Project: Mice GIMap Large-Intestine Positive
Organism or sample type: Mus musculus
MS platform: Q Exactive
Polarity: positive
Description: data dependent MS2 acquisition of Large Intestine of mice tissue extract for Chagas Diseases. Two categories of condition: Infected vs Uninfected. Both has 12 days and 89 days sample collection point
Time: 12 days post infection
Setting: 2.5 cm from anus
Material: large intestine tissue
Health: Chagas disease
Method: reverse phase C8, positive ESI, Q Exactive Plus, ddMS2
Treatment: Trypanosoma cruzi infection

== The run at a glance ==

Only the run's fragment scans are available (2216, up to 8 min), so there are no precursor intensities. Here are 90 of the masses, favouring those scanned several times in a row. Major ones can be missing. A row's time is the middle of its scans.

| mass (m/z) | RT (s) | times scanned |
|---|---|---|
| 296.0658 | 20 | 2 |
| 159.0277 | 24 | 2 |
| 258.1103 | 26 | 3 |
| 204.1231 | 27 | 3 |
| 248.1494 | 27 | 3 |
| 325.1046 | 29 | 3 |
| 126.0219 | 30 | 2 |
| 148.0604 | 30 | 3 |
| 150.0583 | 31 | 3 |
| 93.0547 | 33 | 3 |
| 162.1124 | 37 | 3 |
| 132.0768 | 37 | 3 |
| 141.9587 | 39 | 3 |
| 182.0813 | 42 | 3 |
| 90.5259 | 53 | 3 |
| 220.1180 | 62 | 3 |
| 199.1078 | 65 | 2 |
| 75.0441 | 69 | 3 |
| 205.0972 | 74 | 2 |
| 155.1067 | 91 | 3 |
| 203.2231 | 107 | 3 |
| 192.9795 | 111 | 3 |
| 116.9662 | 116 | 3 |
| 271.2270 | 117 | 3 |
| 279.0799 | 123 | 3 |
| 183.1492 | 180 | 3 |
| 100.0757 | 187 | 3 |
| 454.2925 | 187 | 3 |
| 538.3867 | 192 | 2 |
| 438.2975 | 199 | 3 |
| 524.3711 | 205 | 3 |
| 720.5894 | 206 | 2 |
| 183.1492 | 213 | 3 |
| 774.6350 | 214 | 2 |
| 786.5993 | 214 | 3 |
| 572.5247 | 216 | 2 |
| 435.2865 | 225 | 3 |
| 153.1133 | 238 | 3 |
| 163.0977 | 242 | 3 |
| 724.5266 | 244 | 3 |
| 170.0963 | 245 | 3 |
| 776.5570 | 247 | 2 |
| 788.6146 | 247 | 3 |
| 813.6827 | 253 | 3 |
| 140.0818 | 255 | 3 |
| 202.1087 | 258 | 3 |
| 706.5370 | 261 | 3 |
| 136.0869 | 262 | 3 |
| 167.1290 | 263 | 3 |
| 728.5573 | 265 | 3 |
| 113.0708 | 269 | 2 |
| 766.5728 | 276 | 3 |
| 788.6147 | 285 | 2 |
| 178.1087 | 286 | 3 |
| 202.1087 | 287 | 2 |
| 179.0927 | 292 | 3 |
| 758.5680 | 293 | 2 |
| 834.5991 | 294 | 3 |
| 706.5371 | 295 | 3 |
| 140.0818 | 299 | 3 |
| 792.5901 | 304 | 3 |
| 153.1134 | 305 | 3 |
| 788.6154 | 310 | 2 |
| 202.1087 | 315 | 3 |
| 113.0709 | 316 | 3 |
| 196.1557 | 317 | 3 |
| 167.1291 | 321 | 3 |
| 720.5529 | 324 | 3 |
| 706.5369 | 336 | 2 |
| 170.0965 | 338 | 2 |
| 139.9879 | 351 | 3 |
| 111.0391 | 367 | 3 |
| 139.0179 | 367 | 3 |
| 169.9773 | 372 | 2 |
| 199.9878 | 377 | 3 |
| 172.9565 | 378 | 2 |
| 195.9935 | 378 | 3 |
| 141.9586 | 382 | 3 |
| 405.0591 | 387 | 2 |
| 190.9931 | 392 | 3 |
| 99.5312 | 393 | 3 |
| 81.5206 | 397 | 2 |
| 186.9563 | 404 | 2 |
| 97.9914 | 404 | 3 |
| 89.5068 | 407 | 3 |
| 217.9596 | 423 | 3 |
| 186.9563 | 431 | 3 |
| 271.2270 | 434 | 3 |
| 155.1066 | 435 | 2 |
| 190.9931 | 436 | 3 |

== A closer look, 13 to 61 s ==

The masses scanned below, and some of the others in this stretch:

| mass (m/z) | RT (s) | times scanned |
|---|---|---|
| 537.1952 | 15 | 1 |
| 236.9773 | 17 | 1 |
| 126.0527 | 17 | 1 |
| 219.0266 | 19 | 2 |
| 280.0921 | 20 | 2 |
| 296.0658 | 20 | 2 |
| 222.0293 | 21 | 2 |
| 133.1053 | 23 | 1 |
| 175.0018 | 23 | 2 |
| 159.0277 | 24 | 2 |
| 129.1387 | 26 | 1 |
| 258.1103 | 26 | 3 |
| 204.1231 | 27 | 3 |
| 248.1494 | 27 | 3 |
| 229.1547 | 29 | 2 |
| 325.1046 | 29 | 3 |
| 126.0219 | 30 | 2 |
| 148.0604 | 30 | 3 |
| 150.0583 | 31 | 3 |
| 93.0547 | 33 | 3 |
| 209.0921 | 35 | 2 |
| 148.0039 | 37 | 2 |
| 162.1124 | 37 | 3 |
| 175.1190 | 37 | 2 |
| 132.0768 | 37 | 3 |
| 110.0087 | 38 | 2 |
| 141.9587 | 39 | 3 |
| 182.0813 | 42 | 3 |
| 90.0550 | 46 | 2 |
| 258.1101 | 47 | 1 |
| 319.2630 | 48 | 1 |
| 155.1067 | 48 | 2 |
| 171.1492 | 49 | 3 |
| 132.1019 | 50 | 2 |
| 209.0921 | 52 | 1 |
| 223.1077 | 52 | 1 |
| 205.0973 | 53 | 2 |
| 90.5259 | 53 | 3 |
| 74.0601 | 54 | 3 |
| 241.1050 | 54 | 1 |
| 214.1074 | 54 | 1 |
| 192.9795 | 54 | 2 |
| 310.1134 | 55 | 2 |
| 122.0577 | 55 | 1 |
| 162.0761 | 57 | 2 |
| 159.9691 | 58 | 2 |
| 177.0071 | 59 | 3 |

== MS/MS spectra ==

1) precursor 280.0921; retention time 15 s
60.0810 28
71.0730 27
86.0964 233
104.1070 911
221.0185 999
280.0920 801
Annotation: [M+Na]+ of Glycero-3-phosphocholine (C8H20NO6P); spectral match. C[N+](C)(C)CCOP(=O)([O-])OCC(O)CO.
Fragment ions:
60.0810 C3H10N+ protonated trimethylamine
86.0964 C5H12N+
104.1070 C5H14NO+ choline
221.0185 C5H11NaO6P+ from *CCOP(=O)([O-])OCC(O)CO
280.0920 C8H20NNaO6P+ (precursor)

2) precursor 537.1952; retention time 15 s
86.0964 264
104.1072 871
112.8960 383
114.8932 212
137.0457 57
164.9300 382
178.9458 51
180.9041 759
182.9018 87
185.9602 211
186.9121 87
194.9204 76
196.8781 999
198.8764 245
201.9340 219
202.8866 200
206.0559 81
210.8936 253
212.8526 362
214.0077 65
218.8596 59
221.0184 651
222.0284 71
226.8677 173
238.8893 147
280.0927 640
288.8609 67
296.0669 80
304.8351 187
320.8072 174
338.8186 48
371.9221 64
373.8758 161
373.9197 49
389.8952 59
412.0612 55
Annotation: Elutes with scan 1, and the two masses fit one molecule, C8H20NO6P, as [M+Na]+ there and [2M+Na]+ here. So this ion is probably C16H40N2NaO12P2+.

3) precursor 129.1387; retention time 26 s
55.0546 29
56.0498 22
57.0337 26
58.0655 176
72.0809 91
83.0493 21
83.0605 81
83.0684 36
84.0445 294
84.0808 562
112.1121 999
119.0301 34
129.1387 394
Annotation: Likely formula C7H16N2 ([M+H]+, ion C7H17N2+). (p = 0.89).
Structure candidates for C7H16N2 [M+H]+, most likely first:
28% 3-pyrrolidin-1-ylpropan-1-amine, NCCCN1CCCC1
4% 3-(butylideneamino)propan-1-amine, CCCC=NCCCN
68% not listed
Fragment ions:
58.0655 C3H8N+ (C4H9N lost)
72.0809 C4H10N+ (C3H7N lost)
84.0808 C5H10N+ (C2H7N lost)
112.1121 C7H14N+ (NH3 lost)
129.1387 C7H17N2+ (precursor)

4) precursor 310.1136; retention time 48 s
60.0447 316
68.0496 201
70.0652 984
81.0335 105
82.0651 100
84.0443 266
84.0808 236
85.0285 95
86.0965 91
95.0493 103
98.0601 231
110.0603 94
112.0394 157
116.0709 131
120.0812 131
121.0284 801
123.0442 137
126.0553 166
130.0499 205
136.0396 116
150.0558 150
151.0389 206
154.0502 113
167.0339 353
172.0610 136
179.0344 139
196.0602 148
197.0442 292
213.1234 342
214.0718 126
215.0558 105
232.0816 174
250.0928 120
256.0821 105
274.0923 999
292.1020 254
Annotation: [M+H]+ of C11H19NO9; probably N-acetylneuraminate, CC(=O)NC1C(O)CC(O)(C(=O)O)OC1C(O)C(O)CO or a near isomer. (p = 0.77). Likely class: Organooxygen compounds.
Structure candidates for C11H19NO9 [M+H]+, most likely first:
50% N-acetylneuraminate, CC(=O)NC1C(O)CC(O)(C(=O)O)OC1C(O)C(O)CO
6% Aceneuramic acid, CC(=O)NC(C(O)CC(=O)C(=O)O)C(O)C(O)C(O)CO
44% not listed
Fragment ions:
60.0447 C2H6NO+
68.0496 C4H6N+
70.0652 C4H8N+
81.0335 C5H5O+
82.0651 C5H8N+
84.0443 C4H6NO+
84.0808 C5H10N+
85.0285 C4H5O2+
86.0965 C5H12N+
95.0493 C6H7O+
98.0601 C5H8NO+
110.0603 C6H8NO+
112.0394 C5H6NO2+
116.0709 C5H10NO2+
120.0812 C8H10N+
121.0284 C7H5O2+
123.0442 C7H7O2+
126.0553 C6H8NO2+
130.0499 C5H8NO3+
136.0396 C7H6NO2+
150.0558 C8H8NO2+
151.0389 C8H7O3+
154.0502 C7H8NO3+
167.0339 C8H7O4+
172.0610 C7H10NO4+
179.0344 C9H7O4+
196.0602 C9H10NO4+
197.0442 C9H9O5+
214.0718 C9H12NO5+
215.0558 C9H11O6+
232.0816 C9H14NO6+ (C2H6O3 lost)
250.0928 C9H16NO7+ (C2H4O2 lost)
256.0821 C11H14NO6+ (3 H2O lost)
274.0923 C11H16NO7+ (2 H2O lost)
292.1020 C11H18NO8+ (H2O lost)

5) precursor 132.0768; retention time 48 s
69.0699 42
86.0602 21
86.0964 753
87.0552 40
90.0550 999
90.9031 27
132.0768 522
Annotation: [M+H]+ of C4H9N3O2, probably Creatine, CN(CC(=O)O)C(=N)N. (p = 0.88). Likely class: Carboxylic acids and derivatives.
Structure candidates for C4H9N3O2 [M+H]+, most likely first:
88% Creatine, CN(CC(=O)O)C(=N)N
12% not listed
Fragment ions:
90.0550 C3H8NO2+ (CH2N2 lost)
132.0768 C4H10N3O2+ (precursor)

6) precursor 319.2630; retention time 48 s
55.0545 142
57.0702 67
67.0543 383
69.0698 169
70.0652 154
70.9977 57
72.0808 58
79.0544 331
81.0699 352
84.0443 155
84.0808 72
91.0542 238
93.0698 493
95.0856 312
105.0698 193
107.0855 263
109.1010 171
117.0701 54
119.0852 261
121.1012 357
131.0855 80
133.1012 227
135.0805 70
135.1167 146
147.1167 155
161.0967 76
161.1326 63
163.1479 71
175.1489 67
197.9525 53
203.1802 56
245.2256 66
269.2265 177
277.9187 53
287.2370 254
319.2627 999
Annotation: Mass differences fit CH4O to 287.2370. Low-mass fragments fit 163.1479 C12H19+, 161.1326 C12H17+, 147.1167 C11H15+, 135.1167 C10H15+, 135.0805 C9H11O+, 133.1012 C10H13+, 131.0855 C10H11+, 121.1012 C9H13+, 119.0852 C9H11+, 117.0701 C9H9+, 109.1010 C8H13+, 107.0855 C8H11+, 105.0698 C8H9+, 95.0856 C7H11+, 93.0698 C7H9+, 91.0542 C7H7+, 84.0808 C5H10N+, 84.0443 C4H6NO+, 81.0699 C6H9+, 79.0544 C6H7+, 72.0808 C4H10N+, 70.0652 C4H8N+, 69.0698 C5H9+, 67.0543 C5H7+, 57.0702 C4H9+, 55.0545 C4H7+. Often a marker: 91.0542 (benzyl or tropylium), 84.0443 (glutamate or glutamine fragment), 70.0652 (proline immonium); isomers are possible.

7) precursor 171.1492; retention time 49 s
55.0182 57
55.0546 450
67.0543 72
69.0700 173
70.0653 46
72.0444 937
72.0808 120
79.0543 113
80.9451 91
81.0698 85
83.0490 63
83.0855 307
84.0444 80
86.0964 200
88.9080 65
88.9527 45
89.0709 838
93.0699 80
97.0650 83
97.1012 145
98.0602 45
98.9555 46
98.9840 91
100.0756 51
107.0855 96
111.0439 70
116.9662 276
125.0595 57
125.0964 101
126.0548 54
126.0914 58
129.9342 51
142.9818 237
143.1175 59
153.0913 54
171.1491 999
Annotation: Tentatively 3-Cyclohexyl-1,1-dimethylurea, CN(C)C(=O)NC1CCCCC1 (C9H18N2O, [M+H]+). (p = 0.51).
Structure candidates for C9H18N2O [M+H]+, most likely first:
51% 3-Cyclohexyl-1,1-dimethylurea, CN(C)C(=O)NC1CCCCC1
6% [(E)-hex-2-enyl] N,N-dimethylcarbamimidate, CCCC=CCOC(=N)N(C)C
43% not listed
Fragment ions:
55.0182 C3H3O+
55.0546 C4H7+
67.0543 C5H7+
69.0700 C5H9+
70.0653 C4H8N+
72.0444 C3H6NO+ (C6H13N lost)
72.0808 C4H10N+ (C5H9NO lost)
79.0543 C6H7+
81.0698 C6H9+ (C3H10N2O lost)
83.0490 C5H7O+ (C4H12N2 lost)
83.0855 C6H11+ (C3H8N2O lost)
84.0444 C4H6NO+ (C5H13N lost)
86.0964 C5H12N+ (C4H7NO lost)
89.0709 C3H9N2O+ (C6H10 lost)
93.0699 C7H9+
97.0650 C6H9O+ (C3H10N2 lost)
97.1012 C7H13+ (C2H6N2O lost)
98.0602 C5H8NO+ (C4H11N lost)
100.0756 C5H10NO+ (C4H9N lost)
107.0855 C8H11+
125.0964 C8H13O+ (CH6N2 lost)
126.0914 C7H12NO+ (C2H7N lost)
143.1175 C7H15N2O+ (C2H4 lost)
171.1491 C9H19N2O+ (precursor)

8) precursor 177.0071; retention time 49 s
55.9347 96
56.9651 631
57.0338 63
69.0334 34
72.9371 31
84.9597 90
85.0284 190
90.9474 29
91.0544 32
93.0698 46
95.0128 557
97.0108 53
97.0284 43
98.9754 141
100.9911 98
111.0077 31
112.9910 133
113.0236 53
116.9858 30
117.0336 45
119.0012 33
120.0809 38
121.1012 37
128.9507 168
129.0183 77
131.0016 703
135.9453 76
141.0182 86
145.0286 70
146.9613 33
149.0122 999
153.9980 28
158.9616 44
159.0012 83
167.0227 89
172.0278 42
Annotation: Probably not a sample metabolite as such: calcium adduct ion, CaC4H9O5+. (p = 0.95)

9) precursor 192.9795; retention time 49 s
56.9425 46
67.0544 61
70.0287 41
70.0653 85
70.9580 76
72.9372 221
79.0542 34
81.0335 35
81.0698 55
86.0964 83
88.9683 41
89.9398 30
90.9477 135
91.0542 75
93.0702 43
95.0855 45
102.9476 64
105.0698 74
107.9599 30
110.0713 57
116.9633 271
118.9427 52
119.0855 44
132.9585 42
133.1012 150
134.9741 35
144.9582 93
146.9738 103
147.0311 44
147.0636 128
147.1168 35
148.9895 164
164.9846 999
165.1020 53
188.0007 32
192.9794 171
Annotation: Probably not a sample metabolite as such: iron adduct ion, FeC4H9O5+. (p = 0.93)

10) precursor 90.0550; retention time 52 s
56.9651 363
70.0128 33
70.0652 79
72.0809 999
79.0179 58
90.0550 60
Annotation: Ion formula C3H8NO2+; adduct and structure open. Much of the strong signal is not assigned to this ion.

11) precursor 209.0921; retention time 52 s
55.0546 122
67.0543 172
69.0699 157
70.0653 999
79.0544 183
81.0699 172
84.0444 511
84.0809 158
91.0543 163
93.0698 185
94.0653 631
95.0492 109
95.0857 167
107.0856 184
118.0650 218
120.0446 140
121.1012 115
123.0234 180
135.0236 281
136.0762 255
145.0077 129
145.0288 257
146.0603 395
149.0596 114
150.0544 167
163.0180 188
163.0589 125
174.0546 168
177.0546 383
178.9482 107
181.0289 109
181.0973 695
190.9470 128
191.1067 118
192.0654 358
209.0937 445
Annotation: [M+H]+ of C10H12N2O3, probably Kynurenine, Nc1ccccc1C(=O)CC(N)C(=O)O. (p = 0.83).
Structure candidates for C10H12N2O3 [M+H]+, most likely first:
83% Kynurenine, Nc1ccccc1C(=O)CC(N)C(=O)O
17% not listed
Fragment ions:
55.0546 C4H7+
67.0543 C5H7+
69.0699 C5H9+
70.0653 C4H8N+
79.0544 C6H7+
81.0699 C6H9+
84.0444 C4H6NO+
84.0809 C5H10N+
91.0543 C7H7+
93.0698 C7H9+
94.0653 C6H8N+ from *c1ccccc1N
95.0492 C6H7O+
95.0857 C7H11+
107.0856 C8H11+
118.0650 C8H8N+ (C2H5NO3 lost)
120.0446 C7H6NO+ from *C(=O)c1ccccc1N
121.1012 C9H13+ (CN2O3 lost)
136.0762 C8H10NO+ from *CC(=O)c1ccccc1N
145.0288 C9H5O2+
146.0603 C9H8NO+ (CH5NO2 lost)
149.0596 C9H9O2+ (CH4N2O lost)
150.0544 C8H8NO2+ (C2H5NO lost)
174.0546 C10H8NO2+ (H2O + NH3 lost)
181.0973 C9H13N2O2+ (CO lost)
192.0654 C10H10NO3+ (NH3 lost)
209.0937 C10H13N2O3+ (precursor)

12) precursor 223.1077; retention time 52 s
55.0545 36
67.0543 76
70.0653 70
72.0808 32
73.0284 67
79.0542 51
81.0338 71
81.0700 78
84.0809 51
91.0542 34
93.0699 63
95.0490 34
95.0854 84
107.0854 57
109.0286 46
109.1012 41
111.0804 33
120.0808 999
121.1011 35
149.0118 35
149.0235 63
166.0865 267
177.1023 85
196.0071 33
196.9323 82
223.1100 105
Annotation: [M+H]+ of C11H14N2O3; probably Glycyl-phenylalanine, NCC(=O)NC(Cc1ccccc1)C(=O)O or a near isomer. (p = 0.84). Likely class: Carboxylic acids and derivatives.
Fragment ions:
67.0543 C5H7+
70.0653 C4H8N+
73.0284 C3H5O2+
79.0542 C6H7+
81.0338 C5H5O+
81.0700 C6H9+
84.0809 C5H10N+
93.0699 C7H9+
95.0854 C7H11+
107.0854 C8H11+
109.0286 C6H5O2+
109.1012 C8H13+
120.0808 C8H10N+
149.0235 C8H5O3+ (C3H10N2 lost)
166.0865 C9H12NO2+ (C2H3NO lost)
177.1023 C10H13N2O+ (CH2O2 lost)
223.1100 C11H15N2O3+ (precursor)

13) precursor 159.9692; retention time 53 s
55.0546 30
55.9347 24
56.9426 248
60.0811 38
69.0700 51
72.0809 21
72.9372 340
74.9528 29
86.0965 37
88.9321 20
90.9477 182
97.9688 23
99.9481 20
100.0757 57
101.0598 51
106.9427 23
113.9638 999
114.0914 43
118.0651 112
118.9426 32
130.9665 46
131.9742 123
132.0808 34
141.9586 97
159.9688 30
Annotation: Likely inorganic or metal-containing ion. (p = 0.80)

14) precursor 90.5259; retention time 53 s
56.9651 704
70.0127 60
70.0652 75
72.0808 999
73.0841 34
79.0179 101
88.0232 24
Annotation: Not annotated.

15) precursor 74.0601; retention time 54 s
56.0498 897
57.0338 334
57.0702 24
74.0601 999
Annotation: Likely formula C3H7NO ([M+H]+, ion C3H8NO+). (p = 0.92).
Structure candidates for C3H7NO [M+H]+, most likely first:
32% Aminoacetone, CC(=O)CN
68% not listed
Fragment ions:
56.0498 C3H6N+ (H2O lost)
57.0338 C3H5O+ (NH3 lost)
74.0601 C3H8NO+ (precursor)

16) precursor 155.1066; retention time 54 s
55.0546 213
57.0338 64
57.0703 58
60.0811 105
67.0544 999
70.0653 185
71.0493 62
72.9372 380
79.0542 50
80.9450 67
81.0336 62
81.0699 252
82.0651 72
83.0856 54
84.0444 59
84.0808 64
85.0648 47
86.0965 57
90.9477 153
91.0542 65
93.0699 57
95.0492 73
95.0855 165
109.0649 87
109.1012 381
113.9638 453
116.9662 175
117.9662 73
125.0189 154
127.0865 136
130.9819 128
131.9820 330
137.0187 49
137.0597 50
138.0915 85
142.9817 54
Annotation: Mass differences fit CH2O2 to 109.1012, C2H4O2 to 95.0855. Low-mass fragments fit 127.0865 C6H11N2O+, 109.1012 C8H13+, 109.0649 C7H9O+, 95.0855 C7H11+, 95.0492 C6H7O+, 93.0699 C7H9+, 86.0965 C5H12N+, 84.0808 C5H10N+, 84.0444 C4H6NO+, 83.0856 C6H11+, 82.0651 C5H8N+, 81.0699 C6H9+, 81.0336 C5H5O+, 71.0493 C4H7O+, 67.0544 C5H7+, 60.0811 C3H10N+, 57.0703 C4H9+, 57.0338 C3H5O+, 55.0546 C4H7+.

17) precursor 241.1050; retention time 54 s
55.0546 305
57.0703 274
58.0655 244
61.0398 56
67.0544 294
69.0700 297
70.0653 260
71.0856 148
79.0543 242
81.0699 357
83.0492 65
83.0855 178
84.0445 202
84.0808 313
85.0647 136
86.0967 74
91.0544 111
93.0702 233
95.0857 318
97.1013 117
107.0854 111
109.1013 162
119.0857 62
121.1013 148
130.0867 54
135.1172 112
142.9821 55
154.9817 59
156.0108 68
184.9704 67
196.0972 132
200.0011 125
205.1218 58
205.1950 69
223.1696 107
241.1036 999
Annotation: Low-mass fragments fit 130.0867 C6H12NO2+, 109.1013 C8H13+, 107.0854 C8H11+, 97.1013 C7H13+, 95.0857 C7H11+, 91.0544 C7H7+, 86.0967 C5H12N+, 85.0647 C5H9O+, 84.0808 C5H10N+, 84.0445 C4H6NO+, 83.0855 C6H11+, 83.0492 C5H7O+, 81.0699 C6H9+, 79.0543 C6H7+, 71.0856 C5H11+, 70.0653 C4H8N+, 69.0700 C5H9+, 67.0544 C5H7+, 58.0655 C3H8N+, 57.0703 C4H9+, 55.0546 C4H7+. Often a marker: 91.0544 (benzyl or tropylium), 86.0967 (leucine or isoleucine immonium), 84.0808 (lysine or pipecolate immonium); isomers are possible.

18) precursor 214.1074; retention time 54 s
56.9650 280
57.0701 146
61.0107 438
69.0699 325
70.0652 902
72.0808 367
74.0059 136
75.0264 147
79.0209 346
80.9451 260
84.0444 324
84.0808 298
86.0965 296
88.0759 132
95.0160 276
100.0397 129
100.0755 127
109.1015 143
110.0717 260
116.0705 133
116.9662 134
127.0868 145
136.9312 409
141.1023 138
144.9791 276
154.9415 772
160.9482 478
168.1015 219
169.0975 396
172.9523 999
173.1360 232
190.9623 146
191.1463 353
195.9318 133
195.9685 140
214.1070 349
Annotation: Best ion formula, uncertain: C10H16NO4+. Much of the strong signal is not assigned to this ion.

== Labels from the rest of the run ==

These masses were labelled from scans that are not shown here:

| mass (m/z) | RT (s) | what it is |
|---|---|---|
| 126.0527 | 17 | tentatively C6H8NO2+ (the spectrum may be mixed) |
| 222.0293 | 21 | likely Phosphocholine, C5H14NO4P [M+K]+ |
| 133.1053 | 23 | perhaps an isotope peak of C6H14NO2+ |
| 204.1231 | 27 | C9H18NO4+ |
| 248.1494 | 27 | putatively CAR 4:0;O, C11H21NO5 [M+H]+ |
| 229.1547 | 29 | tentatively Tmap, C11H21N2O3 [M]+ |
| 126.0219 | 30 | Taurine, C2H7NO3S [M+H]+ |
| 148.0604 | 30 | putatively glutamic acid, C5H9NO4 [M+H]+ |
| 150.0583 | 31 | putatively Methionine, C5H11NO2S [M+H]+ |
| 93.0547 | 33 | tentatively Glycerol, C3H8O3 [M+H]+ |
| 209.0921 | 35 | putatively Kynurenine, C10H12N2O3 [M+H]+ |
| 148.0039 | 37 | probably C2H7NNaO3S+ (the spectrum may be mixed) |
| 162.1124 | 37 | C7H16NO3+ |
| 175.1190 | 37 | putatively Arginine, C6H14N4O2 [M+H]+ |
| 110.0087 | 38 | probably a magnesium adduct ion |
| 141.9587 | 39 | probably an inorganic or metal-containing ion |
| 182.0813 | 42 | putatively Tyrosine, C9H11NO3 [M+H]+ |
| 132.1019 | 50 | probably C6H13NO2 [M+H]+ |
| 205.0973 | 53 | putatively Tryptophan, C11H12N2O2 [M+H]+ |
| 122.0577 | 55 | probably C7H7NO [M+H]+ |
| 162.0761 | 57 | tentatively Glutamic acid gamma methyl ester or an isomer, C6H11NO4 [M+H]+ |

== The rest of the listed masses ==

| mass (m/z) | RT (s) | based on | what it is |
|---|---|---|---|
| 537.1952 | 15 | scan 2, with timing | probably [2M+Na]+ of the molecule that gives 280.0921 (putatively Glycero-3-phosphocholine) |
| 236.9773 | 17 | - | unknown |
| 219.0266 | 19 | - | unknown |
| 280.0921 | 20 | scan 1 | putatively Glycero-3-phosphocholine, C8H20NO6P [M+Na]+ |
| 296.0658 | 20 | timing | probably [M+K]+ of the molecule that gives 280.0921 (putatively Glycero-3-phosphocholine) |
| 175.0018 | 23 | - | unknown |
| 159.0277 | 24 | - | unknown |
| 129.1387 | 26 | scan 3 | probably C7H16N2 [M+H]+ |
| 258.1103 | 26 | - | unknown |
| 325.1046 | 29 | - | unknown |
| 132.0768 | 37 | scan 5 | likely Creatine, C4H9N3O2 [M+H]+ |
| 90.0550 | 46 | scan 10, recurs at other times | probably C3H8NO2+ (the spectrum may be mixed) (perhaps background, or a peak's tail) |
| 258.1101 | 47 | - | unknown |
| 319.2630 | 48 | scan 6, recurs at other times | unknown (perhaps background, or a peak's tail) |
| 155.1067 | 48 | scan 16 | unknown |
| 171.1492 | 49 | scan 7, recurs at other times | tentatively 3-Cyclohexyl-1,1-dimethylurea, C9H18N2O [M+H]+ (perhaps background, or a peak's tail) |
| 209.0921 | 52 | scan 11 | likely Kynurenine, C10H12N2O3 [M+H]+ |
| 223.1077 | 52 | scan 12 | likely Glycyl-phenylalanine or an isomer, C11H14N2O3 [M+H]+ |
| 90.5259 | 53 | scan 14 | unknown |
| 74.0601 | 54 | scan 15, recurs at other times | probably C3H7NO [M+H]+ (perhaps background, or a peak's tail) |
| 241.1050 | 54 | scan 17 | unknown |
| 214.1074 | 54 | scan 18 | tentatively C10H16NO4+ (the spectrum may be mixed) |
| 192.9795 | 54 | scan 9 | probably an iron adduct ion |
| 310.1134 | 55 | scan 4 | likely N-acetylneuraminate or an isomer, C11H19NO9 [M+H]+ |
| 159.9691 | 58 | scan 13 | probably an inorganic or metal-containing ion |
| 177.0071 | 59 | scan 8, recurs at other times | probably a calcium adduct ion (perhaps background, or a peak's tail) |

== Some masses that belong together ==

- At 20 s, 3 masses probably come from one molecule, putatively Glycero-3-phosphocholine (C8H20NO6P): 280.0921 [M+Na]+, 296.0658 [M+K]+ and 537.1952 [2M+Na]+.